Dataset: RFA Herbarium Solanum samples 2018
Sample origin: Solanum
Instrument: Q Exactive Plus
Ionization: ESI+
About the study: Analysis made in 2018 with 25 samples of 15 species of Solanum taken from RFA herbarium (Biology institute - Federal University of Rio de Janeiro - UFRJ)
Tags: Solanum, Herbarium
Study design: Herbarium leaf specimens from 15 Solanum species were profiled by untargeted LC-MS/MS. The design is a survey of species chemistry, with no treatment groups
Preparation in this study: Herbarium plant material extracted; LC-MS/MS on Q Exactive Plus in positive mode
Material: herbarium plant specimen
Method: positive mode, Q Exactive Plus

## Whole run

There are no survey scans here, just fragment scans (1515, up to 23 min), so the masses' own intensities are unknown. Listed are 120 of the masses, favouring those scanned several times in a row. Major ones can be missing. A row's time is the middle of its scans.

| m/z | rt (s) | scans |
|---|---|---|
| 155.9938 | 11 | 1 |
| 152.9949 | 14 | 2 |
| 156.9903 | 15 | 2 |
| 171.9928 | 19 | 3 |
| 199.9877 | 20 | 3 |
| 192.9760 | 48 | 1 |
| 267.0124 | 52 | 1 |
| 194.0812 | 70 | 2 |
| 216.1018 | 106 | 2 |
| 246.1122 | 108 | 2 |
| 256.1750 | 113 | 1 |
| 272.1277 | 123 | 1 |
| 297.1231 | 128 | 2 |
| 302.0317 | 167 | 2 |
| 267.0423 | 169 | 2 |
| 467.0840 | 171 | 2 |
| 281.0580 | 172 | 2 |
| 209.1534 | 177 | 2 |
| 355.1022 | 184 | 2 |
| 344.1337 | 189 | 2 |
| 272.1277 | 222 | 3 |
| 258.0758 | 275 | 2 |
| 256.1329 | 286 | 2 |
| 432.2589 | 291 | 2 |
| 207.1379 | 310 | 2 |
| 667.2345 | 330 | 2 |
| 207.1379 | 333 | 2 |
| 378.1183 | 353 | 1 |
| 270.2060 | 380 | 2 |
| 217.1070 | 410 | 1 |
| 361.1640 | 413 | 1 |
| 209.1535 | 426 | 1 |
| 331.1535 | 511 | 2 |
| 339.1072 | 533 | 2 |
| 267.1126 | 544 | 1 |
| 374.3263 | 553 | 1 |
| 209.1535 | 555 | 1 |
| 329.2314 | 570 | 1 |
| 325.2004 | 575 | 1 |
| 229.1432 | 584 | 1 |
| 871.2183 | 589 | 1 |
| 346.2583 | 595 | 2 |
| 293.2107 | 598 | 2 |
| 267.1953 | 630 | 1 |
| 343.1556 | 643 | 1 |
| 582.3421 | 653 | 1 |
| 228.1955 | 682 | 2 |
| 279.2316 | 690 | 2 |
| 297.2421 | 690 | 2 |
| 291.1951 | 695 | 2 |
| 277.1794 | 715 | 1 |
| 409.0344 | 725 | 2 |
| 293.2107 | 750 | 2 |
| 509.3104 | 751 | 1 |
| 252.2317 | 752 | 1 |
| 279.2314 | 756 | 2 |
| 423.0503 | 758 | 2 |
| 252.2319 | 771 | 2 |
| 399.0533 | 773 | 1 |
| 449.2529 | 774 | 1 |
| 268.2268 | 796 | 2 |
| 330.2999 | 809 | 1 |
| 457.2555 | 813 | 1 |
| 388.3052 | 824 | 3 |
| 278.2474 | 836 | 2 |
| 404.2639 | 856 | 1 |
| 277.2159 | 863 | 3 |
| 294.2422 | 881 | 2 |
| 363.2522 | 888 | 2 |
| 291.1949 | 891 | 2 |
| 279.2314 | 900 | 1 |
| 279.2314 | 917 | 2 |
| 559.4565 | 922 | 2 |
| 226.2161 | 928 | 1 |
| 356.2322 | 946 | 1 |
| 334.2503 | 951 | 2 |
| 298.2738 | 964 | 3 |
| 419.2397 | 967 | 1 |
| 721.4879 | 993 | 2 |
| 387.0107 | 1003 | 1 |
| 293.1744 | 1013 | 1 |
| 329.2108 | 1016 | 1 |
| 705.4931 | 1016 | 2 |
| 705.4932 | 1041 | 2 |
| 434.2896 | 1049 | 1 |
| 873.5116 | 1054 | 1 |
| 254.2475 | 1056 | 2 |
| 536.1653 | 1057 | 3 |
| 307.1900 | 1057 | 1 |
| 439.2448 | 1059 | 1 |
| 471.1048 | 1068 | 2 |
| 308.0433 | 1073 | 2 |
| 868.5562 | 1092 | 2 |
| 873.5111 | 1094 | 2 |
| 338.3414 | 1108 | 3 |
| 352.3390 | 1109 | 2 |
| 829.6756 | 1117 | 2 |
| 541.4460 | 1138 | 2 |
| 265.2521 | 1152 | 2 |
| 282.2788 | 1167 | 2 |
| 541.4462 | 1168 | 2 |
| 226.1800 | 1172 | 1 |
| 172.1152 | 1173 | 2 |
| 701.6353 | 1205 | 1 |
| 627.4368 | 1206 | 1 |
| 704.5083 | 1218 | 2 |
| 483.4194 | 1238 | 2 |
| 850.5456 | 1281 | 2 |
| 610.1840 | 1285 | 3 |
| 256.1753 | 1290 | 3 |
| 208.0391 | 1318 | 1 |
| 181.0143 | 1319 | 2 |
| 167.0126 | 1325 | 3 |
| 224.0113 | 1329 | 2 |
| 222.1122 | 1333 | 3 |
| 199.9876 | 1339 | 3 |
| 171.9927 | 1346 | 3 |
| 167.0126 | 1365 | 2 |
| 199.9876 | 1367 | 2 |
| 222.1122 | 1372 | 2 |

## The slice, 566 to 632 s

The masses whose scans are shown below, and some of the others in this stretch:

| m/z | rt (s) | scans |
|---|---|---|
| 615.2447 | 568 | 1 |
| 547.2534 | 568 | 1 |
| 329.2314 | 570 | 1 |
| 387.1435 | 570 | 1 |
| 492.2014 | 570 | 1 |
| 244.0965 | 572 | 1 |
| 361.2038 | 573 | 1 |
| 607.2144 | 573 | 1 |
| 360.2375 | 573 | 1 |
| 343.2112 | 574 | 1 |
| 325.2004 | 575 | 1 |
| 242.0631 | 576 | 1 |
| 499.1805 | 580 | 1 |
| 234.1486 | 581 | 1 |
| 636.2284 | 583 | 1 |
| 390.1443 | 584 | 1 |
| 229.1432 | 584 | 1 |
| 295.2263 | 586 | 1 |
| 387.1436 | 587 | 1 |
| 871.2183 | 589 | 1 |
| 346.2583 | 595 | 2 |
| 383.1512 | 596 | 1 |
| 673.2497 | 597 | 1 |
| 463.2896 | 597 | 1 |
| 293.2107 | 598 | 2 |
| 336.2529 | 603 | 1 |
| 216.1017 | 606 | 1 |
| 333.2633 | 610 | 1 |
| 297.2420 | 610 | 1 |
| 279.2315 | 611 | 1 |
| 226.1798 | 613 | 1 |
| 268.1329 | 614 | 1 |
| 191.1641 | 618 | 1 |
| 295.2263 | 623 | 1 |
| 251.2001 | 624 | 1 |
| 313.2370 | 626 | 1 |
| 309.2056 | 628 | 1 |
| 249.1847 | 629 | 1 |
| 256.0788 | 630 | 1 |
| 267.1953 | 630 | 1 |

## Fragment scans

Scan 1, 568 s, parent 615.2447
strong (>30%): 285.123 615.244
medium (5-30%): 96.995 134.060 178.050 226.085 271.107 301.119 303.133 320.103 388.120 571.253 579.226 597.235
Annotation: Likely formula C33H34N4O8 ([M+H]+, ion C33H35N4O8+). This scan alone may not settle the call.
Assigned peaks: 134.060: C8H8NO+ | 178.050: C9H8NO3+ | 226.085: C14H12NO2+ | 271.107: C15H15N2O3+ | 285.123: C16H17N2O3+ | 303.133: C16H19N2O4+ | 320.103: C18H14N3O3+ | 388.120: C26H16N2O2+• | 597.235: C33H33N4O7+ loss of H2O | 615.244: precursor

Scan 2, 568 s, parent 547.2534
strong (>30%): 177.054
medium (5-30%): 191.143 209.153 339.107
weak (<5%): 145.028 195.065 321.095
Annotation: Composition C29H39O10+; not identified further.
Assigned peaks: 145.028: C9H5O2+ | 177.054: C10H9O3+ | 191.143: C13H19O+ | 209.153: C13H21O2+ | 339.107: C16H19O8+

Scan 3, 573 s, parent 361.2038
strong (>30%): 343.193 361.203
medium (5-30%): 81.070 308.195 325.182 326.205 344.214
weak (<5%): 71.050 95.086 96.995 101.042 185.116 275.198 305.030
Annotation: Mass differences fit H2O to 343.193. Small ions: 81.070 C6H9+. No formula scored well. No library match.

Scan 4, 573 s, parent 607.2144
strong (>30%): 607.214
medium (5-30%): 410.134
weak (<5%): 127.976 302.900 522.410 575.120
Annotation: Tentative composition C31H36NaO11+.
Assigned peaks: 410.134: C21H23NaO7+• | 607.214: precursor
Possible structures for C31H36O11 [M+Na]+ (probability): 0.15 buddlenol B, COc1cc(C(O)C(CO)Oc2c(OC)cc(C3Oc4c(OC)cc(C=CCO)cc4C3CO)cc2OC)ccc1O | 0.04 Hedyotol C, COc1cc(C(O)C(CO)Oc2c(OC)cc(C3OCC4C(c5ccc(O)c(OC)c5)OCC34)cc2OC)ccc1O | 0.81 something else

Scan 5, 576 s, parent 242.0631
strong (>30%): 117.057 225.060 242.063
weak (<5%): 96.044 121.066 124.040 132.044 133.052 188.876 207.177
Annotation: Formula candidates: C14H12NOS+ 0.78; C8H13NNaO6+ 0.22. Top candidate: [M+H]+ of C14H11NOS. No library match.

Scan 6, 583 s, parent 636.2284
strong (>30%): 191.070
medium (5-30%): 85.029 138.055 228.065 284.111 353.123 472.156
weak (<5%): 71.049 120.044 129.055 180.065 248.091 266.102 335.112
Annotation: Tentative composition C30H38NO14+.
Assigned peaks: 71.049: C4H7O+ | 85.029: C4H5O2+ | 138.055: C7H8NO2+ | 191.070: C11H11O3+ | 228.065: C13H10NO3+ | 266.102: C13H16NO5+ | 353.123: C17H21O8+

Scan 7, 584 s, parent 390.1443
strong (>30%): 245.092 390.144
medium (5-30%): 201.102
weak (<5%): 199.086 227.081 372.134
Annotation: Likely formula C22H19N3O4 ([M+H]+, ion C22H20N3O4+).
Assigned peaks: 201.102: C12H13N2O+ loss of C10H7NO3 | 245.092: C13H13N2O3+ loss of C9H7NO | 390.144: precursor

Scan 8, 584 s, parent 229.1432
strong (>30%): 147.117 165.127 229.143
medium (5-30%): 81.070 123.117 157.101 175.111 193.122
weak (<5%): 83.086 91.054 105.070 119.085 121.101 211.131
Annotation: Level 3: C12H20O4 | [M+H]+ | FA 12:2;O2 or isomer. The places of the oxygens and of any double bond are not determined. (fatty acid).
Assigned peaks: 81.070: C6H9+ loss of C6H12O4 | 83.086: C6H11+ loss of C6H10O4 | 91.054: C7H7+ | 105.070: C8H9+ | 119.085: C9H11+ | 121.101: C9H13+ loss of C3H8O4 | 123.117: C9H15+ loss of C3H6O4 | 147.117: C11H15+ | 157.101: C12H13+ | 165.127: C11H17O+ loss of CH2O2 + H2O | 175.111: C12H15O+ loss of 3 H2O | 193.122: C12H17O2+ loss of 2 H2O | 229.143: precursor

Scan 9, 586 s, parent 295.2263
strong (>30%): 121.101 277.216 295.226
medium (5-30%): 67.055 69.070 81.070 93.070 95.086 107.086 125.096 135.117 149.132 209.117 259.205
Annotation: Composition C18H31O3+; not identified further.
Assigned peaks: 67.055: C5H7+ | 69.070: C5H9+ | 81.070: C6H9+ | 93.070: C7H9+ | 95.086: C7H11+ | 107.086: C8H11+ loss of C10H20O3 | 121.101: C9H13+ loss of C9H18O3 | 125.096: C8H13O+ loss of C10H18O2 | 135.117: C10H15+ loss of C8H16O3 | 149.132: C11H17+ loss of C7H14O3 | 209.117: C12H17O3+ loss of C6H14 | 259.205: C18H27O+ loss of 2 H2O | 277.216: C18H29O2+ loss of H2O | 295.226: precursor

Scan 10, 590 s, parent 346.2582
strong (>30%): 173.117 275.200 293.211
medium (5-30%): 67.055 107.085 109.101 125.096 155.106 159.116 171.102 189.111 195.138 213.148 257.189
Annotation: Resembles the [M+NH4]+ spectrum of FA 18:1;O3 (m/z 348.2744); the precursor differs by -H2. That gives C18H32O5 ([M+NH4]+). The scaffold is a hypothesis.
Assigned peaks: 107.085: C8H11+ | 109.101: C8H13+ | 125.096: C8H13O+ | 155.106: C9H15O2+ loss of C9H21NO3 | 159.116: C12H15+ | 171.102: C9H15O3+ loss of C9H21NO2 | 173.117: C9H17O3+ loss of C9H19NO2 | 213.148: C12H21O3+ loss of C6H15NO2 | 275.200: C18H27O2+ | 293.211: C18H29O3+ loss of 2 H2O + NH3

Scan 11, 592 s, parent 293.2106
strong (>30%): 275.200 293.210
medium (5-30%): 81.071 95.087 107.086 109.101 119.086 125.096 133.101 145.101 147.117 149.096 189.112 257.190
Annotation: Comes out with scan 10, and the two masses fit one molecule, C18H32O5, as [M+NH4]+ there and [M+H-2H2O]+ here. The ion is then C18H29O3+.
Assigned peaks: 107.086: C8H11+ loss of C10H18O3 | 109.101: C8H13+ loss of C10H16O3 | 119.086: C9H11+ loss of C9H18O3 | 125.096: C8H13O+ loss of C10H16O2 | 133.101: C10H13+ loss of C8H16O3 | 145.101: C11H13+ loss of C7H16O3 | 147.117: C11H15+ loss of C7H14O3 | 149.096: C10H13O+ loss of C8H16O2 | 257.190: C18H25O+ loss of 2 H2O | 275.200: C18H27O2+ loss of H2O | 293.210: precursor

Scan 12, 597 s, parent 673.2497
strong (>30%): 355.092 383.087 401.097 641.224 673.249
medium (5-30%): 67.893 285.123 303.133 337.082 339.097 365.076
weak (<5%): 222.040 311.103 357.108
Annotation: Likely formula C35H36N4O10 ([M+H]+, ion C35H37N4O10+). Likely class: Tetrapyrroles and derivatives.
Assigned peaks: 222.040: C10H8NO5+ | 285.123: C16H17N2O3+ | 303.133: C16H19N2O4+ | 311.103: C17H15N2O4+ | 337.082: C18H13N2O5+ | 339.097: C18H15N2O5+ | 355.092: C18H15N2O6+ | 357.108: C18H17N2O6+ | 365.076: C19H13N2O6+ | 383.087: C19H15N2O7+ | 401.097: C19H17N2O8+ | 641.224: C34H33N4O9+ loss of CH4O | 673.249: precursor

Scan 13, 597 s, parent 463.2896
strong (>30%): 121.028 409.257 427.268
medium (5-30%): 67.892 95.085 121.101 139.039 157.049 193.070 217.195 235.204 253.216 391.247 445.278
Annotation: Mass differences fit H2O to 445.278, 2 H2O to 427.268, 3 H2O to 409.257. Small ions: 157.049 C7H9O4+, 139.039 C7H7O3+, 121.101 C9H13+, 95.085 C7H11+. No formula scored well. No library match.

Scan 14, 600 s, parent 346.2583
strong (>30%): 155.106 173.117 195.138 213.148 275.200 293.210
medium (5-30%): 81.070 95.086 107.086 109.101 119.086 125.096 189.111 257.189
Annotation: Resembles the [M+NH4]+ spectrum of FA 18:1;O3 (m/z 348.2744); the precursor differs by -H2. That gives C18H32O5 ([M+NH4]+). The link is tentative.
Assigned peaks: 107.086: C8H11+ | 109.101: C8H13+ | 119.086: C9H11+ | 125.096: C8H13O+ | 155.106: C9H15O2+ loss of C9H21NO3 | 173.117: C9H17O3+ loss of C9H19NO2 | 213.148: C12H21O3+ loss of C6H15NO2 | 257.189: C18H25O+ | 275.200: C18H27O2+ | 293.210: C18H29O3+ loss of 2 H2O + NH3

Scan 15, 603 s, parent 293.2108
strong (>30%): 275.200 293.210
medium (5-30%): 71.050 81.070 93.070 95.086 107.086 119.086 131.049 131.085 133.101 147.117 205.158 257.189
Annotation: This mass peaks at the same time as that of scan 10, and the two masses fit one molecule, C18H32O5, as [M+NH4]+ there and [M+H-2H2O]+ here. That would make the ion C18H29O3+.
Assigned peaks: 71.050: C4H7O+ | 81.070: C6H9+ | 93.070: C7H9+ | 95.086: C7H11+ loss of C11H18O3 | 107.086: C8H11+ loss of C10H18O3 | 119.086: C9H11+ loss of C9H18O3 | 131.049: C9H7O+ | 131.085: C10H11+ loss of C8H18O3 | 133.101: C10H13+ loss of C8H16O3 | 147.117: C11H15+ loss of C7H14O3 | 205.158: C14H21O+ loss of C4H8O2 | 257.189: C18H25O+ loss of 2 H2O | 275.200: C18H27O2+ loss of H2O | 293.210: precursor

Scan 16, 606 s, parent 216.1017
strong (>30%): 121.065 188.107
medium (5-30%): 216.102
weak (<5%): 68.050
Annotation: Likely formula C13H13NO2 ([M+H]+, ion C13H14NO2+).
Assigned peaks: 121.065: C8H9O+ loss of C5H5NO | 188.107: C12H14NO+ loss of CO | 216.102: precursor
Possible structures for C13H13NO2 [M+H]+ (probability): 0.21 O=Cc1cccn1CCc1ccc(O)cc1 (in silico) | 0.79 something else

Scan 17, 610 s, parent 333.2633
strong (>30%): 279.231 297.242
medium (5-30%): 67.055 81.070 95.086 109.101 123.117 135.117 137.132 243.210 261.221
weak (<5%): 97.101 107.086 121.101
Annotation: Likely formula C18H36O5 ([M+H]+, ion C18H37O5+). Likely class: Fatty Acyls.
Assigned peaks: 67.055: C5H7+ | 81.070: C6H9+ | 95.086: C7H11+ | 97.101: C7H13+ | 109.101: C8H13+ | 121.101: C9H13+ | 123.117: C9H15+ | 135.117: C10H15+ | 137.132: C10H17+ | 243.210: C18H27+ | 261.221: C18H29O+ | 279.231: C18H31O2+ loss of 3 H2O | 297.242: C18H33O3+ loss of 2 H2O

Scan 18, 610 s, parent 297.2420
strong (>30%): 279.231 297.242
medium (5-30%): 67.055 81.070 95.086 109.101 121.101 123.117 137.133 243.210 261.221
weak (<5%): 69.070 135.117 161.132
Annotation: Elutes with scan 17, and together they fit one molecule, C18H36O5, as [M+H]+ there and [M+H-2H2O]+ here. That would make the ion C18H33O3+.
Assigned peaks: 67.055: C5H7+ | 69.070: C5H9+ | 81.070: C6H9+ | 95.086: C7H11+ | 109.101: C8H13+ loss of C10H20O3 | 121.101: C9H13+ loss of C9H20O3 | 123.117: C9H15+ loss of C9H18O3 | 135.117: C10H15+ loss of C8H18O3 | 137.133: C10H17+ loss of C8H16O3 | 161.132: C12H17+ | 243.210: C18H27+ loss of 3 H2O | 261.221: C18H29O+ loss of 2 H2O | 279.231: C18H31O2+ loss of H2O | 297.242: precursor

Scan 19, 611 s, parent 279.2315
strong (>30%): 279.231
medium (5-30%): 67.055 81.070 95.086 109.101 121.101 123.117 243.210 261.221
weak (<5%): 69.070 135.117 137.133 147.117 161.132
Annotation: Composition C18H31O2+; not identified further. Likely class: Fatty Acyls.
Assigned peaks: 67.055: C5H7+ | 69.070: C5H9+ | 81.070: C6H9+ loss of C12H22O2 | 95.086: C7H11+ loss of C11H20O2 | 109.101: C8H13+ loss of C10H18O2 | 121.101: C9H13+ loss of C9H18O2 | 123.117: C9H15+ loss of C9H16O2 | 135.117: C10H15+ loss of C8H16O2 | 137.133: C10H17+ loss of C8H14O2 | 147.117: C11H15+ loss of C7H16O2 | 161.132: C12H17+ loss of C6H14O2 | 243.210: C18H27+ loss of 2 H2O | 261.221: C18H29O+ loss of H2O | 279.231: precursor

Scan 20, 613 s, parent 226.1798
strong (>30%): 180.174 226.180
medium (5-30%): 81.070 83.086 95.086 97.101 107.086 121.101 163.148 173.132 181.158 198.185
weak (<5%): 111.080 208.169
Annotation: Composition C13H24NO2+; not identified further.
Assigned peaks: 81.070: C6H9+ loss of C7H15NO2 | 83.086: C6H11+ loss of C7H13NO2 | 95.086: C7H11+ loss of C6H13NO2 | 97.101: C7H13+ loss of C6H11NO2 | 107.086: C8H11+ loss of C5H13NO2 | 111.080: C7H11O+ loss of C6H13NO | 121.101: C9H13+ loss of C4H11NO2 | 163.148: C12H19+ loss of CH5NO2 | 173.132: C13H17+ loss of 2 H2O + NH3 | 180.174: C12H22N+ loss of CH2O2 | 181.158: C12H21O+ loss of CH3NO | 198.185: C12H24NO+ loss of CO | 208.169: C13H22NO+ loss of H2O | 226.180: precursor

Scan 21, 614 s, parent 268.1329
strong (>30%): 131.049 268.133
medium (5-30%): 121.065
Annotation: Composition C17H18NO2+; not identified further. Likely class: Cinnamic acids and derivatives.
Assigned peaks: 121.065: C8H9O+ loss of C9H9NO | 131.049: C9H7O+ loss of C8H11NO | 268.133: precursor

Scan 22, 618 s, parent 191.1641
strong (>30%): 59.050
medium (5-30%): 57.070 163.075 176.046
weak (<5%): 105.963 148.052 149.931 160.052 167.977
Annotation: Likely formula C10H22O3 ([M+H]+, ion C10H23O3+). Likely class: Organooxygen compounds.
Assigned peaks: 57.070: C4H9+ loss of C6H14O3 | 59.050: C3H7O+ loss of C7H16O2
Possible structures for C10H22O3 [M+H]+ (probability): 0.19 1-(1-butoxypropan-2-yloxy)propan-2-ol, CCCCOCC(C)OCC(C)O | 0.03 2-(2-butoxypropoxy)propan-1-ol, CCCCOC(C)COC(C)CO | 0.78 something else

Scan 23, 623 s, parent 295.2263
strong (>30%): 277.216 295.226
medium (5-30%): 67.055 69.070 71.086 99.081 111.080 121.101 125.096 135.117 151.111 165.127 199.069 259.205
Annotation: Composition C18H31O3+; not identified further.
Assigned peaks: 67.055: C5H7+ | 69.070: C5H9+ | 71.086: C5H11+ | 99.081: C6H11O+ loss of C12H20O2 | 111.080: C7H11O+ loss of C11H20O2 | 121.101: C9H13+ loss of C9H18O3 | 125.096: C8H13O+ loss of C10H18O2 | 135.117: C10H15+ loss of C8H16O3 | 151.111: C10H15O+ loss of C8H16O2 | 165.127: C11H17O+ loss of C7H14O2 | 259.205: C18H27O+ loss of 2 H2O | 277.216: C18H29O2+ loss of H2O | 295.226: precursor

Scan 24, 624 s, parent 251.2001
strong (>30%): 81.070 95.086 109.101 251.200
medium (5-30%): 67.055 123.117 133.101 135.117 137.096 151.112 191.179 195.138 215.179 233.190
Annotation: Composition C16H27O2+; not identified further. Likely class: Fatty Acyls.
Assigned peaks: 67.055: C5H7+ loss of C11H20O2 | 81.070: C6H9+ loss of C10H18O2 | 95.086: C7H11+ loss of C9H16O2 | 109.101: C8H13+ loss of C8H14O2 | 123.117: C9H15+ loss of C7H12O2 | 133.101: C10H13+ loss of C6H14O2 | 135.117: C10H15+ loss of C6H12O2 | 137.096: C9H13O+ loss of C7H14O | 151.112: C10H15O+ loss of C6H12O | 191.179: C14H23+ loss of C2H4O2 | 195.138: C12H19O2+ loss of C4H8 | 215.179: C16H23+ loss of 2 H2O | 233.190: C16H25O+ loss of H2O | 251.200: precursor

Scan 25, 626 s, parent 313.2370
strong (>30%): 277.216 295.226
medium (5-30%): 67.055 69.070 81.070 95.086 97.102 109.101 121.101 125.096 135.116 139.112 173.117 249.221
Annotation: Composition C18H33O4+; not identified further.
Assigned peaks: 67.055: C5H7+ | 69.070: C5H9+ | 81.070: C6H9+ | 95.086: C7H11+ | 97.102: C7H13+ | 109.101: C8H13+ | 121.101: C9H13+ loss of C9H20O4 | 125.096: C8H13O+ loss of C10H20O3 | 135.116: C10H15+ loss of C8H18O4 | 139.112: C9H15O+ loss of C9H18O3 | 173.117: C9H17O3+ loss of C9H16O | 249.221: C17H29O+ loss of CH2O2 + H2O | 277.216: C18H29O2+ loss of 2 H2O | 295.226: C18H31O3+ loss of H2O

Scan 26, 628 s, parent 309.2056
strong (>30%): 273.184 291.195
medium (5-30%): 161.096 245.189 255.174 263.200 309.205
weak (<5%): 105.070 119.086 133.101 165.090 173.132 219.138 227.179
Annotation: Composition C18H29O4+; not identified further.
Assigned peaks: 119.086: C9H11+ loss of C9H18O4 | 133.101: C10H13+ loss of C8H16O4 | 161.096: C11H13O+ loss of C7H16O3 | 173.132: C13H17+ loss of C5H12O4 | 255.174: C18H23O+ loss of 3 H2O | 263.200: C17H27O2+ loss of CH2O2 | 273.184: C18H25O2+ loss of 2 H2O | 291.195: C18H27O3+ loss of H2O | 309.205: precursor

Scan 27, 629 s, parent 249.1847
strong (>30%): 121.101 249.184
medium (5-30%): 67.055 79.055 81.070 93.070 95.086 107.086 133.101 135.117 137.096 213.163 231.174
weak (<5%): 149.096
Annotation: Composition C16H25O2+; not identified further.
Assigned peaks: 67.055: C5H7+ loss of C11H18O2 | 79.055: C6H7+ loss of C10H18O2 | 81.070: C6H9+ loss of C10H16O2 | 93.070: C7H9+ loss of C9H16O2 | 95.086: C7H11+ loss of C9H14O2 | 107.086: C8H11+ loss of C8H14O2 | 121.101: C9H13+ loss of C7H12O2 | 133.101: C10H13+ loss of C6H12O2 | 135.117: C10H15+ loss of C6H10O2 | 137.096: C9H13O+ loss of C7H12O | 149.096: C10H13O+ loss of C6H12O | 213.163: C16H21+ loss of 2 H2O | 231.174: C16H23O+ loss of H2O | 249.184: precursor

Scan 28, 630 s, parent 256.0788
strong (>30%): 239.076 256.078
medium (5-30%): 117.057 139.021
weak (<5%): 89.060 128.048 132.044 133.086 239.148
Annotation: Likely formula C15H13NOS ([M+H]+, ion C15H14NOS+).
Assigned peaks: 117.057: C8H7N+• | 132.044: C8H6NO+ loss of C7H8S | 139.021: C7H7OS+ loss of C8H7N | 239.076: C15H13NS+• | 256.078: precursor
Possible structures for C15H13NOS [M+H]+ (probability): 0.08 4-(3-methoxyphenyl)sulfanyl-1H-indole, COc1cccc(Sc2cccc3[nH]ccc23)c1 | 0.03 2-(3-methoxyphenyl)sulfanyl-1H-indole, COc1cccc(Sc2cc3ccccc3[nH]2)c1 | 0.89 something else

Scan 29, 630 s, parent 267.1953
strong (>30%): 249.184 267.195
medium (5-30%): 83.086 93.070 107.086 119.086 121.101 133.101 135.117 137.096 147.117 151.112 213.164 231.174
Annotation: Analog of FA 18:2;O; mass difference -30.0470, -C2H6. Ion C16H27O3+, neutral C16H26O3. The link is tentative.
Assigned peaks: 83.086: C6H11+ loss of C10H16O3 | 93.070: C7H9+ loss of C9H18O3 | 107.086: C8H11+ loss of C8H16O3 | 119.086: C9H11+ loss of C7H16O3 | 121.101: C9H13+ loss of C7H14O3 | 133.101: C10H13+ loss of C6H14O3 | 135.117: C10H15+ loss of C6H12O3 | 137.096: C9H13O+ loss of C7H14O2 | 147.117: C11H15+ loss of C5H12O3 | 151.112: C10H15O+ loss of C6H12O2 | 213.164: C16H21+ loss of 3 H2O | 231.174: C16H23O+ loss of 2 H2O | 249.184: C16H25O2+ loss of H2O | 267.195: precursor

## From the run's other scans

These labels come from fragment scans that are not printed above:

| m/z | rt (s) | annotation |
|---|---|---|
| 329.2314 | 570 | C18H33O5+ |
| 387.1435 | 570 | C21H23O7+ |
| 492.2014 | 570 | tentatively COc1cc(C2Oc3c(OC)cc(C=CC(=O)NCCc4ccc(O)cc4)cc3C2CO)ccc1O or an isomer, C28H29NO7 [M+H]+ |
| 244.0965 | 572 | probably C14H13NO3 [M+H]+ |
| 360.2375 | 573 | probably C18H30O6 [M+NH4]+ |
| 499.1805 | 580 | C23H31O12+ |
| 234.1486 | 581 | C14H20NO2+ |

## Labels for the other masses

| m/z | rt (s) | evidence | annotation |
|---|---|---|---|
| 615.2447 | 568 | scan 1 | probably C33H34N4O8 [M+H]+ |
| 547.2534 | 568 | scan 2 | C29H39O10+ |
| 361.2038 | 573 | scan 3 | unassigned |
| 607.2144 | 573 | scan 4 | tentatively C31H36NaO11+ |
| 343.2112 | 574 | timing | probably [M+H]+ of the molecule that gives 360.2375 (C18H30O6) |
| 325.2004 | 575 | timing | probably [M+H-H2O]+ of the molecule that gives 360.2375 (C18H30O6) |
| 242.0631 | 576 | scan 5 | unassigned |
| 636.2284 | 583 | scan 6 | tentatively C30H38NO14+ |
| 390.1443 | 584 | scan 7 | probably C22H19N3O4 [M+H]+ |
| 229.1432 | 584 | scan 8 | tentatively FA 12:2;O2 or an isomer, C12H20O4 [M+H]+ |
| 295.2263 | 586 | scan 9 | C18H31O3+ |
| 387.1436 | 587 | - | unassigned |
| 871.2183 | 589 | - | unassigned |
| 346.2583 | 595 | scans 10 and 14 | probably C18H32O5 [M+NH4]+ |
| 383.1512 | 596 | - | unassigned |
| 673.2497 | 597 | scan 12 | probably C35H36N4O10 [M+H]+ |
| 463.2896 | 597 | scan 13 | unassigned |
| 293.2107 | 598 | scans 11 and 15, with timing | probably [M+H-2H2O]+ of the molecule that gives 346.2583 (C18H32O5) |
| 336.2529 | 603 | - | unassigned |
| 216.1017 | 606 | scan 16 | probably C13H13NO2 [M+H]+ |
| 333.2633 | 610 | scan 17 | probably C18H36O5 [M+H]+ |
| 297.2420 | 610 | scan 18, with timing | probably [M+H-2H2O]+ of the molecule that gives 333.2633 (C18H36O5) |
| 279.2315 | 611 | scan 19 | C18H31O2+ |
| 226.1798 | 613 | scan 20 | C13H24NO2+ |
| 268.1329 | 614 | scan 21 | C17H18NO2+ |
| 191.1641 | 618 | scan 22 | probably C10H22O3 [M+H]+ |
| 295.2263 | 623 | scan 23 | C18H31O3+ |
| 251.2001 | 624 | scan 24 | C16H27O2+ |
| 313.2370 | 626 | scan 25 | C18H33O4+ |
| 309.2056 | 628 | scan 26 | C18H29O4+ |
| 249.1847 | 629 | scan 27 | C16H25O2+ |
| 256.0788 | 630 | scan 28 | probably C15H13NOS [M+H]+ |
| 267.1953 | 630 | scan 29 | C16H27O3+ |

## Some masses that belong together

- At 573 s, 3 masses probably come from one molecule, C18H30O6: 360.2375 [M+NH4]+, 343.2112 [M+H]+ and 325.2004 [M+H-H2O]+.
- At 595 s, 2 masses probably come from one molecule, C18H32O5: 346.2583 [M+NH4]+ and 293.2107 [M+H-2H2O]+.
- At 610 s, 2 masses probably come from one molecule, C18H36O5: 333.2633 [M+H]+ and 297.2420 [M+H-2H2O]+.